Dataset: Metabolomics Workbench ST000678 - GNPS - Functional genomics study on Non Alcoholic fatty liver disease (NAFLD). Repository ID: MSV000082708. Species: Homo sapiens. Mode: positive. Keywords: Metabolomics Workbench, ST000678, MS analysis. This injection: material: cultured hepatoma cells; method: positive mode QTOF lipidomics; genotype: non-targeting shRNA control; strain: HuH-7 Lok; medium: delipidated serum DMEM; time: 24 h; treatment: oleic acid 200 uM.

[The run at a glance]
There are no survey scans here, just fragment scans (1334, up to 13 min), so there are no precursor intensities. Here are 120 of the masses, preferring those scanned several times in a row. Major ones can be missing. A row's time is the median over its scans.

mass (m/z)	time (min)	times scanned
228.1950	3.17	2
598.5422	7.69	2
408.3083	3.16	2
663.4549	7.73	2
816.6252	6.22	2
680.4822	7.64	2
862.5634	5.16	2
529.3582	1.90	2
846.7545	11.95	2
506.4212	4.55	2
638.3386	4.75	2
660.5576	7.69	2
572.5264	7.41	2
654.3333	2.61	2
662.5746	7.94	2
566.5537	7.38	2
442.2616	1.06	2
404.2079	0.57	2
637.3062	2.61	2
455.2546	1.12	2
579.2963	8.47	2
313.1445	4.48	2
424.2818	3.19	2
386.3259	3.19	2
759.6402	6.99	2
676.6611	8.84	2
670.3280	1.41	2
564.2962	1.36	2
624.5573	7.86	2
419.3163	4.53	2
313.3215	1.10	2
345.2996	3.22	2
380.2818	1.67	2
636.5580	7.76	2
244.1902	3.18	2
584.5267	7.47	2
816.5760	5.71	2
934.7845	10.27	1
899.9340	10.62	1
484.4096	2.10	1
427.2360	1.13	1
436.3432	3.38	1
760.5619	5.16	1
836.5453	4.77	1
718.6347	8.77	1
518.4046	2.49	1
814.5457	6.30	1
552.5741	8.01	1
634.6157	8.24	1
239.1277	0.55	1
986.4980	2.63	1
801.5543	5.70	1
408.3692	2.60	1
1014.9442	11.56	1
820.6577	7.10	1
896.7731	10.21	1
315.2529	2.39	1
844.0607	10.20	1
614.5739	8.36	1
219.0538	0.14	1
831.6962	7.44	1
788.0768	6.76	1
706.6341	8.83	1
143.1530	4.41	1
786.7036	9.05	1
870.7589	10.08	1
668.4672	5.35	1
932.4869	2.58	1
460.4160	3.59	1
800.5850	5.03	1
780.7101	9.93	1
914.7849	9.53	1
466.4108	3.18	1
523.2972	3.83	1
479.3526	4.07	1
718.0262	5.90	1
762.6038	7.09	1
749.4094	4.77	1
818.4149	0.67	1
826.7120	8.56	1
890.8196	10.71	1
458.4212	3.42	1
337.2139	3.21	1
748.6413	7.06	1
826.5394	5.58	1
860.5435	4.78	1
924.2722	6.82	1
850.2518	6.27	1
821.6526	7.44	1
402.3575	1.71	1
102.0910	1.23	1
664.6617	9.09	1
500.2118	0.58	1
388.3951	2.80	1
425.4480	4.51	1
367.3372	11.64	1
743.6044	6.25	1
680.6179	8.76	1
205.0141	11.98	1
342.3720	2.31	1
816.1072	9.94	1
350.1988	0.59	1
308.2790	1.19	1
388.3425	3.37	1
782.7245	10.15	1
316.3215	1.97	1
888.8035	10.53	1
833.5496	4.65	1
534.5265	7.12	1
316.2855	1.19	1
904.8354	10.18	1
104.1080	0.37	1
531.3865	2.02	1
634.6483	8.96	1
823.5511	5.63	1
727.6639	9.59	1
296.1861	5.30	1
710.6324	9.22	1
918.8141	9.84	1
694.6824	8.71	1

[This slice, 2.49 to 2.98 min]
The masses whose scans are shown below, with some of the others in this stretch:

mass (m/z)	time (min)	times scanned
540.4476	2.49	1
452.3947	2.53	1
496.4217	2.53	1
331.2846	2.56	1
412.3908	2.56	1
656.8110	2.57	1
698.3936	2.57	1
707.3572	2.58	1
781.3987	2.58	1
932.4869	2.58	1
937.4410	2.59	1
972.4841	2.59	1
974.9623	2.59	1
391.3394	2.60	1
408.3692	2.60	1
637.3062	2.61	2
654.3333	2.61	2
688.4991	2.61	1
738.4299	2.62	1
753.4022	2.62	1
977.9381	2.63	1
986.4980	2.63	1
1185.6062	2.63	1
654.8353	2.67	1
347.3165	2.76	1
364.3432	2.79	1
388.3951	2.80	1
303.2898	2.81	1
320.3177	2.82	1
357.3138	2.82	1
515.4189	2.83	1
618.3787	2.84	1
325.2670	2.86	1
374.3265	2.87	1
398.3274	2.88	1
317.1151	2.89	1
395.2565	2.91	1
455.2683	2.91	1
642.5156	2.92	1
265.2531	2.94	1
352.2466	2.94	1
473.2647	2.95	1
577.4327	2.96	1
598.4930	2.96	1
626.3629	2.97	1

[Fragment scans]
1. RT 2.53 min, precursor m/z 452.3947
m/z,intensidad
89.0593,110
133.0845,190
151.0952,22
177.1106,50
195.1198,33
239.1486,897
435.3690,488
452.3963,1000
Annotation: Likely formula C24H50O6 ([M+NH4]+, ion C24H54NO6+). Class: Organooxygen compounds.
Fragment ions: 239.1486: C10H23O6+; 435.3690: C24H51O6+; 452.3963: C24H54NO6+ precursor
Chance of each structure for C24H50O6 [M+NH4]+: CCCCCCCCCCCCCCOCCOCCOCCOCCOCCO: 43%; CCCCCCCCCCCCC(C)OCCOCCOCCOCCOCCO (in silico): 5%; other: 52%

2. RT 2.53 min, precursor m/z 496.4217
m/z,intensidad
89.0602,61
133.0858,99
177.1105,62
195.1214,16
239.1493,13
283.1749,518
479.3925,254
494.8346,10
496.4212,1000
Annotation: Likely formula C26H54O7 ([M+NH4]+, ion C26H58NO7+). Class: Organooxygen compounds.
Fragment ions: 283.1749: C12H27O7+; 479.3925: C26H55O7+; 496.4212: C26H58NO7+ precursor

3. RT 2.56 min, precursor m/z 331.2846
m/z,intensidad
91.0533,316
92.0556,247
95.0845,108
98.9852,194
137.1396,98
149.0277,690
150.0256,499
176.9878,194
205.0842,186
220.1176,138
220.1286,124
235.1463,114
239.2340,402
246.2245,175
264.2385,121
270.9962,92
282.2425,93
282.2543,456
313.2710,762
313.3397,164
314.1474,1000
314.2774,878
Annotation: Formula: undetermined. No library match.

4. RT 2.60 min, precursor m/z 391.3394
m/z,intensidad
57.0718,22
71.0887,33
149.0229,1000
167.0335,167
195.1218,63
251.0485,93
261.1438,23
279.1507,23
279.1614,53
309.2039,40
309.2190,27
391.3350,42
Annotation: Ion formula probably C29H43+. This spectrum alone may not be enough to confirm it. Much of the strong signal is not assigned to this ion.

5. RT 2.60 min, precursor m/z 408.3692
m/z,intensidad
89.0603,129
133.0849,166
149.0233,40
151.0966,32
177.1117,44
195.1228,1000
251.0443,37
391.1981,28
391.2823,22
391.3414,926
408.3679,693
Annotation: [M+NH4]+ of C22H46O5; a weak lead is 2-[2-[2-(2-tetradecoxyethoxy)ethoxy]ethoxy]ethanol, CCCCCCCCCCCCCCOCCOCCOCCOCCO or something close to it. Class: Organooxygen compounds.
Fragment ions: 195.1228: C8H19O5+; 391.3414: C22H47O5+; 408.3679: C22H50NO5+ precursor

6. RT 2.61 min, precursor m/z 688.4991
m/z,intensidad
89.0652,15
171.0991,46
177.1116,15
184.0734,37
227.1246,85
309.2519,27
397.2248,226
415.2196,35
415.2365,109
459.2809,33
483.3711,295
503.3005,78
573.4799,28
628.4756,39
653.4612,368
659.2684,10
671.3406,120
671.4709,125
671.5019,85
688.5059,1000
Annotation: Losses from the precursor: NH3 to 671.4709, H2O + NH3 to 653.4612, C2H4O2 to 628.4756. Formula: undetermined. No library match.

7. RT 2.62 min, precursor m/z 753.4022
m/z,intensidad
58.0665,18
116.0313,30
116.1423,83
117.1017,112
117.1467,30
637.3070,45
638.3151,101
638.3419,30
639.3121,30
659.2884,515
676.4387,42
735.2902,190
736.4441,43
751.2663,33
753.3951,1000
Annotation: Fragments with one fitting formula: 117.1017 C5H13N2O+, 116.1423 C7H18N+. Formula: undetermined. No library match.

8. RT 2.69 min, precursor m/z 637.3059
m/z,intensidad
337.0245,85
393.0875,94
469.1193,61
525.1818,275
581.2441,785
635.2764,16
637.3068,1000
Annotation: Ion formula probably C33H51O8P2+. This ion alone may not settle the call.
Fragment ions: 393.0875: C15H23O8P2+; 469.1193: C21H27O8P2+; 525.1818: C25H35O8P2+; 581.2441: C29H43O8P2+; 637.3068: C33H51O8P2+ precursor

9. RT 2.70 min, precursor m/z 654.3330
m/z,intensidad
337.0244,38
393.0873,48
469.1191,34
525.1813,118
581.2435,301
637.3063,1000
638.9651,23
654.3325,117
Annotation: [M+NH4]+ of C33H50O8P2; best candidate, uncertain: CC(C)(C)c1ccc(OP2(=O)OCC3(CO2)COP(=O)(Oc2ccc(C(C)(C)C)cc2C(C)(C)C)OC3)c(C(C)(C)C)c1.
Fragment ions: 393.0873: C15H23O8P2+; 525.1813: C25H35O8P2+; 581.2435: C29H43O8P2+; 637.3063: C33H51O8P2+; 654.3325: C33H54NO8P2+ precursor
Chance of each structure for C33H50O8P2 [M+NH4]+: CC(C)(C)c1ccc(OP2(=O)OCC3(CO2)COP(=O)(Oc2ccc(C(C)(C)C)cc2C(C)(C)C)OC3)c(C(C)(C)C)c1: 63%; other: 37%

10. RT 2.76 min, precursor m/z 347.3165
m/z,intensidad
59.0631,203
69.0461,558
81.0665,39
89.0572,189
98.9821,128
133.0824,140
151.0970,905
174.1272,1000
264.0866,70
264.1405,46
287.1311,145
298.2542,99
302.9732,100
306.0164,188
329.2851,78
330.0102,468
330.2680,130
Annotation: Ion formula C20H43O4+; adduct and structure open. This ion alone may not settle the call.

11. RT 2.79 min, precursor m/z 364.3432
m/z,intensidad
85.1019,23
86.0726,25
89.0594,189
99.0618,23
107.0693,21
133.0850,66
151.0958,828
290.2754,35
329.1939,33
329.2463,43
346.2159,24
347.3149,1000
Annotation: [M+NH4]+ of C20H42O4; probably 2-[2-(2-tetradecoxyethoxy)ethoxy]ethanol, CCCCCCCCCCCCCCOCCOCCOCCO or a near isomer. Class: Organooxygen compounds.
Fragment ions: 151.0958: C6H15O4+; 347.3149: C20H43O4+

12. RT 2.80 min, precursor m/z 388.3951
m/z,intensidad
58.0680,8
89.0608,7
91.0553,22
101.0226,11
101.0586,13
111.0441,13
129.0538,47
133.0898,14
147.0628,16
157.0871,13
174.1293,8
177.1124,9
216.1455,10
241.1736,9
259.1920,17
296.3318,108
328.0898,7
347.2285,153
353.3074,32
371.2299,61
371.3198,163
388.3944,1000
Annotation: Ion formula C27H50N+; adduct and structure open.

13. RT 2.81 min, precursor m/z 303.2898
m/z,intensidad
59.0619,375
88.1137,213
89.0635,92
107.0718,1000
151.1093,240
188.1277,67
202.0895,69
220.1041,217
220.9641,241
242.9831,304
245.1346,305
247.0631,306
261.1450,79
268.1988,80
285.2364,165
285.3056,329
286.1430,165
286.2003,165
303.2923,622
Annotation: Ion formula C18H39O3+; adduct and structure open. This ion alone may not settle the call.

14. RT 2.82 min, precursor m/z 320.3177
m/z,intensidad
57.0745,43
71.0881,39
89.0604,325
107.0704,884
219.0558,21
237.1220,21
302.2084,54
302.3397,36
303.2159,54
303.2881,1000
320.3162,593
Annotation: [M+NH4]+ of C18H38O3; a weak lead is 2-(2-tetradecoxyethoxy)ethanol, CCCCCCCCCCCCCCOCCOCCO or something close to it.
Fragment ions: 107.0704: C4H11O3+; 303.2881: C18H39O3+; 320.3162: C18H42NO3+ precursor

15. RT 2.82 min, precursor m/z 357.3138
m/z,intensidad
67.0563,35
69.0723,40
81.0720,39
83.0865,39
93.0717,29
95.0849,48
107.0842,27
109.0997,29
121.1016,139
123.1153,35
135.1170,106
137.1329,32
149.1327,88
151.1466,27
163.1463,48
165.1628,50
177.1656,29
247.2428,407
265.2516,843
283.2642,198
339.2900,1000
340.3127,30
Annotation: Fragments with one fitting formula: 149.1327 C11H17+, 135.1170 C10H15+, 121.1016 C9H13+. Formula: undetermined. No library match.

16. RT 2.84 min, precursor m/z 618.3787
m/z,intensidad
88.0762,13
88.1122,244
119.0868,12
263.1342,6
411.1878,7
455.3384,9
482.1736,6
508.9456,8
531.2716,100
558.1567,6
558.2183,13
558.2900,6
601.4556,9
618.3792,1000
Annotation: Fragments with one fitting formula: 88.1122 C5H14N+, 88.0762 C4H10NO+. Formula: undetermined. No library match.

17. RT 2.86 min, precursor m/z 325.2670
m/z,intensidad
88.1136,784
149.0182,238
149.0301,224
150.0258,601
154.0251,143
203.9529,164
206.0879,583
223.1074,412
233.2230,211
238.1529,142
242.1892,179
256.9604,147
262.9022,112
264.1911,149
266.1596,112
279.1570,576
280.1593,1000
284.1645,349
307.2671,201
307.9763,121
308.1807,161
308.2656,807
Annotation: Formula: undetermined. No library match.

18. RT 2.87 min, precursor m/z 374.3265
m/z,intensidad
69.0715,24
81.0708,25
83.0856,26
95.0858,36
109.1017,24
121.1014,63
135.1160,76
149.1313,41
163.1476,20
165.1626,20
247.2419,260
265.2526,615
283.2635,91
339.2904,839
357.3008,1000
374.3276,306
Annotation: [M+NH4]+ of MG 18:1, C21H40O4.
Fragment ions: 121.1014: C9H13+; 135.1160: C10H15+; 247.2419: C18H31+; 265.2526: C18H33O+; 283.2635: C18H35O2+; 339.2904: C21H39O3+; 357.3008: C21H41O4+; 374.3276: C21H44NO4+ precursor

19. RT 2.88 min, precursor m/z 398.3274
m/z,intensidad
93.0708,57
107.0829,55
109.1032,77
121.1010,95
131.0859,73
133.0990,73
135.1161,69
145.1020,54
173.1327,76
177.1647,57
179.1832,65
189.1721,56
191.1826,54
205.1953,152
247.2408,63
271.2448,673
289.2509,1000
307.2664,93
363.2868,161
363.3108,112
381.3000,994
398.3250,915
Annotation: Likely formula C23H40O4 ([M+NH4]+, ion C23H44NO4+). Class: Glycerolipids.
Fragment ions: 93.0708: C7H9+; 121.1010: C9H13+; 131.0859: C10H11+; 135.1161: C10H15+; 145.1020: C11H13+; 173.1327: C13H17+; 177.1647: C13H21+; 205.1953: C15H25+; 247.2408: C18H31+; 289.2509: C20H33O+; 363.2868: C23H39O3+; 363.3108: C23H41NO2+•; 381.3000: C23H41O4+; 398.3250: C23H44NO4+ precursor

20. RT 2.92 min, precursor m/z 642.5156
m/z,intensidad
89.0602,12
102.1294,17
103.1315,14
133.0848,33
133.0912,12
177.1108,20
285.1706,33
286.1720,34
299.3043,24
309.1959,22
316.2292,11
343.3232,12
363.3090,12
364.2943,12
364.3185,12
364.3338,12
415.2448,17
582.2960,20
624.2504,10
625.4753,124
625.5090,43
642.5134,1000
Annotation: Ion formula probably C33H72NO10+. This spectrum alone may not be enough to confirm it.

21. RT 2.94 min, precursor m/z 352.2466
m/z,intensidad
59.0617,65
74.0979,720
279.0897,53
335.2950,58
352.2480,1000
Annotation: Ion formula probably C20H34NO4+. A better scan would help confirm this.

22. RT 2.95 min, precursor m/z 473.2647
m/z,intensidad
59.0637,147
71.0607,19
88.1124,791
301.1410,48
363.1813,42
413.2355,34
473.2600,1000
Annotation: Fragments with one fitting formula: 88.1124 C5H14N+. Tentative formulas, best first: C26H37N2O6+ 0.13. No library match.

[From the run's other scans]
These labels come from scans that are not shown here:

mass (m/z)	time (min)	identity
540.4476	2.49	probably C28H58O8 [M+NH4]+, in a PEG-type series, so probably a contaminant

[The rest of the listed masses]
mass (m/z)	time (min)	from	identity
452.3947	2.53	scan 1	probably C24H50O6 [M+NH4]+, in a PEG-type series, so probably a contaminant
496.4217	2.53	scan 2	probably C26H54O7 [M+NH4]+, in a PEG-type series, so probably a contaminant
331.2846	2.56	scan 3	not assigned
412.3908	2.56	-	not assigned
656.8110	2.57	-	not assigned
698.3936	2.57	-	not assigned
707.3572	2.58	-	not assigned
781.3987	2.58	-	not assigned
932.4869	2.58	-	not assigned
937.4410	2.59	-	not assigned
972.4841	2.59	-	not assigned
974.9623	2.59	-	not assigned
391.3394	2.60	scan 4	tentatively C29H43+ (the spectrum may be mixed)
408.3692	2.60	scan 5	tentatively 2-[2-[2-(2-tetradecoxyethoxy)ethoxy]ethoxy]ethanol or an isomer, C22H46O5 [M+NH4]+, usually a lab contaminant
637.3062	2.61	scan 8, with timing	probably [M+H]+ of the molecule that gives 654.3333 (C33H50O8P2), usually a lab contaminant
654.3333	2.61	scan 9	tentatively CC(C)(C)c1ccc(OP2(=O)OCC3(CO2)COP(=O)(Oc2ccc(C(C)(C)C)cc2C(C)(C)C)OC3)c(C(C)(C)C)c1, C33H50O8P2 [M+NH4]+, usually a lab contaminant
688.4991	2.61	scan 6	not assigned
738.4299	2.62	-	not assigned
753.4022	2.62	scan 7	not assigned
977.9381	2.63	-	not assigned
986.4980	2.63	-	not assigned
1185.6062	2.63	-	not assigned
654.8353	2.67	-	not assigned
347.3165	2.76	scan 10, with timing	probably [M+H]+ of the molecule that gives 364.3432 (likely 2-[2-(2-tetradecoxyethoxy)ethoxy]ethanol or an isomer), usually a lab contaminant
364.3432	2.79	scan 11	likely 2-[2-(2-tetradecoxyethoxy)ethoxy]ethanol or an isomer, C20H42O4 [M+NH4]+, usually a lab contaminant
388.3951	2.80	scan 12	probably C27H50N+
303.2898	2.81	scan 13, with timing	probably [M+H]+ of the molecule that gives 320.3177 (tentatively 2-(2-tetradecoxyethoxy)ethanol or an isomer), usually a lab contaminant
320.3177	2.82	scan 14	tentatively 2-(2-tetradecoxyethoxy)ethanol or an isomer, C18H38O3 [M+NH4]+, usually a lab contaminant
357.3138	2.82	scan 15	not assigned
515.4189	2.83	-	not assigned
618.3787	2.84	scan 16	not assigned
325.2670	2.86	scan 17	not assigned
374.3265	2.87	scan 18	MG 18:1, C21H40O4 [M+NH4]+
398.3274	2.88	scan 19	probably C23H40O4 [M+NH4]+
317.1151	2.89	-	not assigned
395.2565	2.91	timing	probably [M+K]+ of the molecule that gives 374.3265 (MG 18:1)
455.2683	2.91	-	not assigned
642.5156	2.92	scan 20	tentatively C33H72NO10+
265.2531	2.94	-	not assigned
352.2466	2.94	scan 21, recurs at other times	tentatively C20H34NO4+ (perhaps background, or a peak's tail)
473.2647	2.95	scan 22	not assigned
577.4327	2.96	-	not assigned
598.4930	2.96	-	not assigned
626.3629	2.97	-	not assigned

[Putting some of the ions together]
- At 2.61 min, 2 masses probably come from one molecule, tentatively CC(C)(C)c1ccc(OP2(=O)OCC3(CO2)COP(=O)(Oc2ccc(C(C)(C)C)cc2C(C)(C)C)OC3)c(C(C)(C)C)c1 (C33H50O8P2), usually a lab contaminant: 654.3333 [M+NH4]+ and 637.3062 [M+H]+.
- At 2.79 min, 2 masses probably come from one molecule, likely 2-[2-(2-tetradecoxyethoxy)ethoxy]ethanol or an isomer (C20H42O4), usually a lab contaminant: 364.3432 [M+NH4]+ and 347.3165 [M+H]+.
- At 2.82 min, 2 masses probably come from one molecule, tentatively 2-(2-tetradecoxyethoxy)ethanol or an isomer (C18H38O3), usually a lab contaminant: 320.3177 [M+NH4]+ and 303.2898 [M+H]+.
- At 2.87 min, 2 masses probably come from one molecule, MG 18:1 (C21H40O4): 374.3265 [M+NH4]+ and 395.2565 [M+K]+.